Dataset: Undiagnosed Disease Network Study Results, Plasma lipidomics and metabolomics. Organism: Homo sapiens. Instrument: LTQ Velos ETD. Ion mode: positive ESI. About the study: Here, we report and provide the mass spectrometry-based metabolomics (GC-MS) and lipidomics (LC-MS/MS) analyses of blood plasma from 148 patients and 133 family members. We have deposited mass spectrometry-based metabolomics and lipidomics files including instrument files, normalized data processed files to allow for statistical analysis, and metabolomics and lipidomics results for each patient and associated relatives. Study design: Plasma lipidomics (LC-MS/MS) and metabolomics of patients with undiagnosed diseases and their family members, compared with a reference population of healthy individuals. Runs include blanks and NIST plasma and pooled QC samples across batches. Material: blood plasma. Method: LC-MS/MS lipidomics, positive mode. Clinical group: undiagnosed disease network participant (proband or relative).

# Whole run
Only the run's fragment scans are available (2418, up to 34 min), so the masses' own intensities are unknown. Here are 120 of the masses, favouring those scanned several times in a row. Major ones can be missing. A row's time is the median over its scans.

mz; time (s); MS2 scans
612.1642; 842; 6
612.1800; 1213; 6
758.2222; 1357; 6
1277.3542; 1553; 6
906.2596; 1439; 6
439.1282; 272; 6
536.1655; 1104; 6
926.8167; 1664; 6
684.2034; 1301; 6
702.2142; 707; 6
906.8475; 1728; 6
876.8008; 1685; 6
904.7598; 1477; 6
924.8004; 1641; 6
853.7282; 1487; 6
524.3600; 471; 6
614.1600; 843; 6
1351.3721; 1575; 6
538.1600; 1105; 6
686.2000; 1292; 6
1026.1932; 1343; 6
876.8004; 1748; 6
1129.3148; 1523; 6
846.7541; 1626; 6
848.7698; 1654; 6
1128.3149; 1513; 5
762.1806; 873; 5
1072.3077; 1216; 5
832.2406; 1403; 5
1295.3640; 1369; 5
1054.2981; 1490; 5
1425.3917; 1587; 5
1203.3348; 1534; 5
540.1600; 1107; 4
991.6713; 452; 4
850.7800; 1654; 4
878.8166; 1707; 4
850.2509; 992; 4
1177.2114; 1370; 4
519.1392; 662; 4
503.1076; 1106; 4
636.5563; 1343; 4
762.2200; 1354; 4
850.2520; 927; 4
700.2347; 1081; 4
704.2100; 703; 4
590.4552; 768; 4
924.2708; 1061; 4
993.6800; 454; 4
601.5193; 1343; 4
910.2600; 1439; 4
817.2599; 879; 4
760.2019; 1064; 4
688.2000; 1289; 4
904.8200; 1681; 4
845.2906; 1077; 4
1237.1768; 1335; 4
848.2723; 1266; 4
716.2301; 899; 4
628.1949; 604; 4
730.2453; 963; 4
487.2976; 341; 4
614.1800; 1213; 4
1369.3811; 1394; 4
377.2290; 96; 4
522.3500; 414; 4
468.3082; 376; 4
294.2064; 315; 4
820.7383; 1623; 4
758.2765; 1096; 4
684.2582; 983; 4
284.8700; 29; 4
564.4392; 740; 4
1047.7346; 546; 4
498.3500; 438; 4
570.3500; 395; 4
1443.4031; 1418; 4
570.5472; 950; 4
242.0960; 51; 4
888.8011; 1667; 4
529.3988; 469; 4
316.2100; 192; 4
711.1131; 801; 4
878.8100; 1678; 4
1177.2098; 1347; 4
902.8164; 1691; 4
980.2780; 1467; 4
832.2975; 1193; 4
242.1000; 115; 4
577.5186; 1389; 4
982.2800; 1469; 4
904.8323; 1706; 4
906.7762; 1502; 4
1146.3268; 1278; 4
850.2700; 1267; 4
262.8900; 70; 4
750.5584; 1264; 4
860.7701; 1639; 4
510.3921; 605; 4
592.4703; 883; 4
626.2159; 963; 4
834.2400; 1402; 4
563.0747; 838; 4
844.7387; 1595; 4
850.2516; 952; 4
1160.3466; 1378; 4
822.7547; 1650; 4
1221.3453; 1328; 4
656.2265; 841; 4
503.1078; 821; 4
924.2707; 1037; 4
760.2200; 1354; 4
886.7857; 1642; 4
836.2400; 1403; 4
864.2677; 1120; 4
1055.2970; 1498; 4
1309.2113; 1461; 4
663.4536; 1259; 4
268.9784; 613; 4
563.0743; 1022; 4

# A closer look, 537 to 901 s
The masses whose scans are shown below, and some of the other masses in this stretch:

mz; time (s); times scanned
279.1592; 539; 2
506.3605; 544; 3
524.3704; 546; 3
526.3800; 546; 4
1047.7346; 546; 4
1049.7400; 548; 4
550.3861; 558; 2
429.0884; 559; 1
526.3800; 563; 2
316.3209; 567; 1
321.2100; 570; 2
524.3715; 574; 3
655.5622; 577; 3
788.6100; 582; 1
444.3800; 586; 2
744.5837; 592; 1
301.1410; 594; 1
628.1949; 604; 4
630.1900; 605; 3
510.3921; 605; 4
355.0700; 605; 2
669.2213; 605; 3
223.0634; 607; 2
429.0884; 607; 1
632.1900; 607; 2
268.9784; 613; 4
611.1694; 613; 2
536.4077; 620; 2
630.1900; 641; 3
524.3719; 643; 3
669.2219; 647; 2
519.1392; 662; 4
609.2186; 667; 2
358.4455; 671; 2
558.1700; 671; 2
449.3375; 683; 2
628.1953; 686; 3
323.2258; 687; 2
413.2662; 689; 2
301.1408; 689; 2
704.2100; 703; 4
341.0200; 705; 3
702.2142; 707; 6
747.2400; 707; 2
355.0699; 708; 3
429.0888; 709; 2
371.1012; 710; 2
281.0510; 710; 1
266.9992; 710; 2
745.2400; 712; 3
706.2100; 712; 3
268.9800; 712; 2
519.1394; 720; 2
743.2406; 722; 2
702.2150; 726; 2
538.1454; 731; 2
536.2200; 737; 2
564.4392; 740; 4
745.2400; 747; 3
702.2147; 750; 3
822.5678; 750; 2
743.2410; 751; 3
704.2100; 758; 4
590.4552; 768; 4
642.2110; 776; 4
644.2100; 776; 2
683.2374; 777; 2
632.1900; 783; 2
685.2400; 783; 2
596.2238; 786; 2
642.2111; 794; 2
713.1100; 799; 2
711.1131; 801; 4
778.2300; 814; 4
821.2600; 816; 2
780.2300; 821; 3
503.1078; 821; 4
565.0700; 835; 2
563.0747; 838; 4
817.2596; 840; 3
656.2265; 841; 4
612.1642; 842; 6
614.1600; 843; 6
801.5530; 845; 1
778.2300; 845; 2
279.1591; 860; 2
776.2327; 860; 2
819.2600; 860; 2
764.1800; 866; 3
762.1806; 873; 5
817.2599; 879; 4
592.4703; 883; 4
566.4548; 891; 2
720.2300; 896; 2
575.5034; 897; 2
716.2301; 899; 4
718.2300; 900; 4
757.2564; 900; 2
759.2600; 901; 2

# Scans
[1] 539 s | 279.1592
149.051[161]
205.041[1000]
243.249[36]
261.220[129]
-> Ion formula C16H23O4+; adduct and structure open. A better scan would help confirm this. Some main peaks are unassigned, so the spectrum may be mixed.

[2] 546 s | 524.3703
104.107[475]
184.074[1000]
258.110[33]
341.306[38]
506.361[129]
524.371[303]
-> [M+H]+ of LPC 18:0, C26H54NO7P (rule-based lipid annotation).
Assigned peaks:
  104.107 C5H14NO+
  184.074 C5H15NO4P+
  506.361 C26H53NO6P+ (H2O lost)
  524.371 C26H55NO7P+ precursor

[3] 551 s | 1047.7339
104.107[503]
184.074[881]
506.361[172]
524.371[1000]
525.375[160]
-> Comes out with scan 2, and together they fit one molecule, C26H54NO7P, as [M+H]+ there and [2M+H]+ here. The ion is then C52H109N2O14P2+.
Assigned peaks:
  104.107 C5H14NO+
  184.074 C5H15NO4P+

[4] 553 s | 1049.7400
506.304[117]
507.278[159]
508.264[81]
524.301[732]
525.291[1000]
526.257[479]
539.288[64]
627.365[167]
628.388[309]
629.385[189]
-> Tentative composition C52H109N2O14P2+. The selected precursor is its M+2 isotope peak.

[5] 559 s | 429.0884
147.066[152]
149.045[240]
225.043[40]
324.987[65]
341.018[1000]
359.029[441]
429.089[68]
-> Likely siloxane background ion. Confidence 0.95.

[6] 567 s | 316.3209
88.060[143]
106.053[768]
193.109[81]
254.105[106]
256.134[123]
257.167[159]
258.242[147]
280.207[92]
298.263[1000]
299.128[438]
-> Tentative composition C19H42NO2+.

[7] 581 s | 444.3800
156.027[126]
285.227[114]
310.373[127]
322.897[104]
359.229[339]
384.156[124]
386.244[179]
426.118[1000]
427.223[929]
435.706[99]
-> Tentative composition C24H50N3O4+. A better scan would help confirm this. Some main peaks are unassigned, so the spectrum may be mixed.

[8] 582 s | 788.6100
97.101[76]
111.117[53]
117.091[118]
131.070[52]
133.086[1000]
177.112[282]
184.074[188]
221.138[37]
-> Tentatively CCCCCCCCCCCCCCCCOCCOCCOCCOCCOCCOCCOCCOCCOCCOCCOCCOCCO or a related isomer (C40H82O13, [M+NH4]+). Confidence 0.56.
Assigned peaks:
  97.101 C7H13+
  111.117 C8H15+
  117.091 C6H13O2+
  131.070 C6H11O3+
  133.086 C6H13O3+
  177.112 C8H17O4+

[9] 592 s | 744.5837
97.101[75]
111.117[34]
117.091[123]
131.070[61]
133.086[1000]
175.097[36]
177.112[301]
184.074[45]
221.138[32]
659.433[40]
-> Tentatively CCCCCCCCCCCCCCCCOCCOCCOCCOCCOCCOCCOCCOCCOCCOCCOCCO or a related isomer (C38H78O12, [M+NH4]+). Confidence 0.61.
Assigned peaks:
  97.101 C7H13+
  117.091 C6H13O2+
  131.070 C6H11O3+
  133.086 C6H13O3+
  177.112 C8H17O4+

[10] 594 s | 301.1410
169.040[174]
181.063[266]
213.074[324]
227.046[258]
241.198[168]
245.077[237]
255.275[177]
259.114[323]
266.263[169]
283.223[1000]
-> Tentative composition C16H22NaO4+. A better scan would help confirm this. Some main peaks are unassigned, so the spectrum may be mixed.

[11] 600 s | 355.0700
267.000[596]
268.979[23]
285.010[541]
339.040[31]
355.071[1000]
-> Likely siloxane background ion. Confidence 0.95.

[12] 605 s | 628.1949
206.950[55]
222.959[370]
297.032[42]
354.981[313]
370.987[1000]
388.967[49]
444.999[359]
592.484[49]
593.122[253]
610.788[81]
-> Likely siloxane background ion. A better scan would help confirm this. Confidence 0.93.

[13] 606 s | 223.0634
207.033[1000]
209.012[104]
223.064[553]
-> Likely siloxane background ion. Confidence 0.95.

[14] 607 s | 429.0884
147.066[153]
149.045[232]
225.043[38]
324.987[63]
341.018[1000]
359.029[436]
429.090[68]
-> Likely siloxane background ion. Confidence 0.95.

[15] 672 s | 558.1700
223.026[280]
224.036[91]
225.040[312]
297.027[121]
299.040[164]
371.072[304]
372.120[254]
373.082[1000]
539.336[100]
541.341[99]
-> Likely siloxane background ion. A better scan would help confirm this. Confidence 0.93.

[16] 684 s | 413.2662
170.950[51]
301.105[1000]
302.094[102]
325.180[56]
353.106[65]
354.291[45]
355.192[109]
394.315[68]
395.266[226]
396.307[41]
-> Tentative composition C24H38NaO4+. A better scan would help confirm this. Some main peaks are unassigned, so the spectrum may be mixed.

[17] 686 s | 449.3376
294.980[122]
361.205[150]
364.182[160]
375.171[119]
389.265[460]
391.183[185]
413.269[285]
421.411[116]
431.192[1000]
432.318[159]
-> Tentative composition C26H45N2O4+. A better scan would help confirm this. Some main peaks are unassigned, so the spectrum may be mixed.

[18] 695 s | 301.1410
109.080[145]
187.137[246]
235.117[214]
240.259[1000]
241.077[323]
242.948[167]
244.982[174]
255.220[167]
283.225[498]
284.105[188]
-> Tentative composition C16H22NaO4+. A better scan would help confirm this. Some main peaks are unassigned, so the spectrum may be mixed.

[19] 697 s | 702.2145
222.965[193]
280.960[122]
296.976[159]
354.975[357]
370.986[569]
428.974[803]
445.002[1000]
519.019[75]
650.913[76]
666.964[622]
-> Likely siloxane background ion. A better scan would help confirm this. Confidence 0.93.

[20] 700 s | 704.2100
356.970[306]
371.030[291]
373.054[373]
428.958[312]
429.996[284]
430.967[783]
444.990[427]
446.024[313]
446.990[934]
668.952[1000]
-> Likely siloxane background ion. A better scan would help confirm this. Confidence 0.93.

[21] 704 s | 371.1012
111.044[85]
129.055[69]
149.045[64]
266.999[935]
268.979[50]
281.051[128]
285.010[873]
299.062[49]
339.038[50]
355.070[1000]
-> Fragments with one fitting formula: 129.055 C6H9O3+, 111.044 C6H7O2+. Formula: undetermined. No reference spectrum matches.

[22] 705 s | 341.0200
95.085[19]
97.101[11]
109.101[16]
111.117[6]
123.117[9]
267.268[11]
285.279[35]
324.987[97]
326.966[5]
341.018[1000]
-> Fragments with one fitting formula: 123.117 C9H15+, 111.117 C8H15+, 109.101 C8H13+, 97.101 C7H13+, 95.085 C7H11+. Formula: undetermined. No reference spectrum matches.

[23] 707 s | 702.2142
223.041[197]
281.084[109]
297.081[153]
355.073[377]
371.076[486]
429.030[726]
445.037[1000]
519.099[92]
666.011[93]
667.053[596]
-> Likely siloxane background ion. A better scan would help confirm this. Confidence 0.93.

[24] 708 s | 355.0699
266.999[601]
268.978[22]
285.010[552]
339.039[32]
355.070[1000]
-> Likely siloxane background ion. Confidence 0.95.

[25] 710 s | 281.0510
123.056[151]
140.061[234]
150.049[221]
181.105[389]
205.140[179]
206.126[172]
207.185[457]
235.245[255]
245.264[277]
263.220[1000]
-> Fragments with one fitting formula: 123.056 C6H7N2O+. Formula: undetermined. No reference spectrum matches.

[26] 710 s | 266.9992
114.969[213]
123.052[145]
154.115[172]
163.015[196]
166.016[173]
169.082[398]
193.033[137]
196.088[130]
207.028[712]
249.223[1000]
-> Likely inorganic or metal-containing ion. A better scan would help confirm this. Confidence 0.72.

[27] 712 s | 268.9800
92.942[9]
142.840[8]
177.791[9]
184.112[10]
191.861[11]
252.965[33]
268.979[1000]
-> Likely inorganic or metal-containing ion. Confidence 0.65.

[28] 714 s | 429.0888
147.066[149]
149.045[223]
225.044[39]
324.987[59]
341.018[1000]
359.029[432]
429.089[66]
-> Likely siloxane background ion. Confidence 0.95.

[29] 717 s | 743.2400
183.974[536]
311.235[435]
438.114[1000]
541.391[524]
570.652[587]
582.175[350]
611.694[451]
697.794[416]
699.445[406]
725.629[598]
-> Tentative composition C33H43O19+. A better scan would help confirm this.

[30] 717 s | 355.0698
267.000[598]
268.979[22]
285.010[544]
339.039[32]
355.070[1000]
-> Likely siloxane background ion. Confidence 0.95.

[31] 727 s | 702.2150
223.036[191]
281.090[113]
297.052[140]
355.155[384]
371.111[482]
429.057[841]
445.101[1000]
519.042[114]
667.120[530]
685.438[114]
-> Likely siloxane background ion. A better scan would help confirm this. Confidence 0.93.

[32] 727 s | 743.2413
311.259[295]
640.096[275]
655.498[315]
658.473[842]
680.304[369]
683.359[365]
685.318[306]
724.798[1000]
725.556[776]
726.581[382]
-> Tentative composition C33H43O19+. A better scan would help confirm this. Some main peaks are unassigned, so the spectrum may be mixed.

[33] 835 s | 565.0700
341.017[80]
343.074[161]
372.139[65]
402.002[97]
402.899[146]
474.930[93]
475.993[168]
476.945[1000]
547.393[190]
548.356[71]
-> Likely siloxane background ion. A better scan would help confirm this. Confidence 0.93.

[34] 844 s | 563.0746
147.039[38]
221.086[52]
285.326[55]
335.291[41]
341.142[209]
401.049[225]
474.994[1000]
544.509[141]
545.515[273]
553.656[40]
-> Likely siloxane background ion. A better scan would help confirm this. Confidence 0.93.

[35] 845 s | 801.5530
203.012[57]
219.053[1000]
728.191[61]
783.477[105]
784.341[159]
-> Ion C48H73N4O6+, likely [M+NH4]+ of C48H69N3O6; structure open. This ion alone may not settle the call. Confidence 0.75.
Assigned peaks:
  219.053 C11H9NO4+•

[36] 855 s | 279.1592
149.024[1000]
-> Ion C16H23O4+, likely [M+H]+ of C16H22O4; structure open. Confidence 0.77.
Possible structures for C16H22O4 [M+H]+ (probability):
  Dibutyl phthalate, CCCCOC(=O)c1ccccc1C(=O)OCCCC: 27%
  Diisobutyl phthalate, CC(C)COC(=O)c1ccccc1C(=O)OCC(C)C: 5%
  Octyl hydrogen phthalate, CCCCCCCCOC(=O)c1ccccc1C(=O)O: 4%
  not listed: 64%
Assigned peaks:
  149.024 C8H5O3+

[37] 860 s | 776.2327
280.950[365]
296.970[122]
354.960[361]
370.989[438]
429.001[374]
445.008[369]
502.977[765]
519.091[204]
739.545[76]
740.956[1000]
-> Likely siloxane background ion. A better scan would help confirm this. Confidence 0.93.

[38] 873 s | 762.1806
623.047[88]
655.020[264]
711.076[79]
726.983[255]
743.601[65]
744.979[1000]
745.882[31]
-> Likely siloxane background ion. A better scan would help confirm this. Confidence 0.93.

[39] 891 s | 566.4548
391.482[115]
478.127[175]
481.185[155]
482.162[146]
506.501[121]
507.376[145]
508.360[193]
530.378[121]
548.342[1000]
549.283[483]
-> Ion formula C30H65NO6P+; adduct and structure open. A better scan would help confirm this. Some main peaks are unassigned, so the spectrum may be mixed.

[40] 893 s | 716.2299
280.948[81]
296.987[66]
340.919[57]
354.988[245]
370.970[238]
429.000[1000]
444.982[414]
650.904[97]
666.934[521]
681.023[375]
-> Likely siloxane background ion. A better scan would help confirm this. Confidence 0.93.

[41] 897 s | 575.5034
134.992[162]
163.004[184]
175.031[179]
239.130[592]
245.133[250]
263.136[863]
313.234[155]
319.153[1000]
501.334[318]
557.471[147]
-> Ion formula C37H67O4+; adduct and structure open. A better scan would help confirm this. Some main peaks are unassigned, so the spectrum may be mixed.

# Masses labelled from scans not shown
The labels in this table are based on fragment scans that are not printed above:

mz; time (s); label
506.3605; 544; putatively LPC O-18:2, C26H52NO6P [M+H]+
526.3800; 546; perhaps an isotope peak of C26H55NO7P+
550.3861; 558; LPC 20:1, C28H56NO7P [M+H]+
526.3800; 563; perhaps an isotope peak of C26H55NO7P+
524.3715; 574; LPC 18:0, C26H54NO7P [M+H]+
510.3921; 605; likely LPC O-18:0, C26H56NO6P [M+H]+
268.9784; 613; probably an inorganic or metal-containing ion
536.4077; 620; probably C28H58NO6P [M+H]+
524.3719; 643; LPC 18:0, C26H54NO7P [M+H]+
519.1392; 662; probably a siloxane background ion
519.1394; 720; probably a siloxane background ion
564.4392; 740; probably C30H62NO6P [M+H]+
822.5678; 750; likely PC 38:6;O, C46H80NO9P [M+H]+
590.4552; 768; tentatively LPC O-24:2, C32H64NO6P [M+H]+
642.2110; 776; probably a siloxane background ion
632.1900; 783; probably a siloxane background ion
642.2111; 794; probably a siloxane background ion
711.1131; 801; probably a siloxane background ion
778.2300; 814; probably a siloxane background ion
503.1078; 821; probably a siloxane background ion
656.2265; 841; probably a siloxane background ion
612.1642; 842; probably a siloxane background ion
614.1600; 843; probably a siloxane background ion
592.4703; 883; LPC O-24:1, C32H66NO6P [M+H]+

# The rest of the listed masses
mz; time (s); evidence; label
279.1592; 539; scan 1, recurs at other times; probably C16H23O4+ (the spectrum may be mixed) (perhaps background, or a peak's tail)
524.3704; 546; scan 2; LPC 18:0, C26H54NO7P [M+H]+
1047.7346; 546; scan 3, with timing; probably [2M+H]+ of the molecule that gives 524.3704 (LPC 18:0)
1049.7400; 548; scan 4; perhaps an isotope peak of C52H109N2O14P2+
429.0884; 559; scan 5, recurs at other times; probably a siloxane background ion (perhaps background, or a peak's tail)
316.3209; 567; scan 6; tentatively C19H42NO2+
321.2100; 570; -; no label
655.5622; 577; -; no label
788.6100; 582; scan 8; tentatively CCCCCCCCCCCCCCCCOCCOCCOCCOCCOCCOCCOCCOCCOCCOCCOCCOCCO or an isomer, C40H82O13 [M+NH4]+, usually a lab contaminant
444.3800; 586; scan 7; tentatively C24H50N3O4+ (the spectrum may be mixed)
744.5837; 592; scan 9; tentatively CCCCCCCCCCCCCCCCOCCOCCOCCOCCOCCOCCOCCOCCOCCOCCOCCO or an isomer, C38H78O12 [M+NH4]+, usually a lab contaminant
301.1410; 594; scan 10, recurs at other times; tentatively C16H22NaO4+ (the spectrum may be mixed) (perhaps background, or a peak's tail)
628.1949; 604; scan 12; probably a siloxane background ion
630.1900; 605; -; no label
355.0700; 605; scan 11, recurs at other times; probably a siloxane background ion (perhaps background, or a peak's tail)
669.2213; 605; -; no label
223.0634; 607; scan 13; probably a siloxane background ion
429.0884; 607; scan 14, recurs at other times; probably a siloxane background ion (perhaps background, or a peak's tail)
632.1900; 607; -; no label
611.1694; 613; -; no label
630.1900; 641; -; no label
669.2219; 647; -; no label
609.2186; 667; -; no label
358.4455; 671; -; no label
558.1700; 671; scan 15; probably a siloxane background ion
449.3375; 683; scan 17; tentatively C26H45N2O4+ (the spectrum may be mixed)
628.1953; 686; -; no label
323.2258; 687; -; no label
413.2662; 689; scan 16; tentatively C24H38NaO4+ (the spectrum may be mixed)
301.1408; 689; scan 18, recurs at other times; tentatively C16H22NaO4+ (the spectrum may be mixed) (perhaps background, or a peak's tail)
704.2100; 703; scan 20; probably a siloxane background ion
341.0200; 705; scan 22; no label
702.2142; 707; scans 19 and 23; probably a siloxane background ion
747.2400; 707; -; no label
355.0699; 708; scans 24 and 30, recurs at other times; probably a siloxane background ion (perhaps background, or a peak's tail)
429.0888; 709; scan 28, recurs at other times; probably a siloxane background ion (perhaps background, or a peak's tail)
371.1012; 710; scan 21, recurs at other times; no label (perhaps background, or a peak's tail)
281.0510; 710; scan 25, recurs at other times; no label (perhaps background, or a peak's tail)
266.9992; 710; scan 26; probably an inorganic or metal-containing ion
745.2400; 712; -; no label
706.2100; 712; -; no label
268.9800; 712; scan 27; probably an inorganic or metal-containing ion
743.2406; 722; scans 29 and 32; tentatively C33H43O19+
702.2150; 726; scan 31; probably a siloxane background ion
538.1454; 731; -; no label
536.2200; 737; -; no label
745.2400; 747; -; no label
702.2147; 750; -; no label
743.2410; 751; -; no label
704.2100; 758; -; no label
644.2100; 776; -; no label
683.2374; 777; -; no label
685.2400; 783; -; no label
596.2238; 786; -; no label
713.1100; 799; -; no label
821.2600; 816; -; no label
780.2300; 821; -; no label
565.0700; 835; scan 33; probably a siloxane background ion
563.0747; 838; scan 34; probably a siloxane background ion
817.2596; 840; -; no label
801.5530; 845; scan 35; probably C48H69N3O6 [M+NH4]+
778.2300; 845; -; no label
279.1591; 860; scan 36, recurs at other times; probably C16H22O4 [M+H]+ (perhaps background, or a peak's tail)
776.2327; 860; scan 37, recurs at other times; probably a siloxane background ion (perhaps background, or a peak's tail)
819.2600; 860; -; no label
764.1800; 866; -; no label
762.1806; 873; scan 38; probably a siloxane background ion
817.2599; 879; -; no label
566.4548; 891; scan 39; probably C30H65NO6P+ (the spectrum may be mixed)
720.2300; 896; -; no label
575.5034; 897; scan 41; probably C37H67O4+ (the spectrum may be mixed)
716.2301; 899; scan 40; probably a siloxane background ion
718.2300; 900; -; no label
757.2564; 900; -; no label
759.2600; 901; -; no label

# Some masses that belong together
- At 546 s, 2 masses probably come from one molecule, LPC 18:0 (C26H54NO7P): 524.3704 [M+H]+ and 1047.7346 [2M+H]+.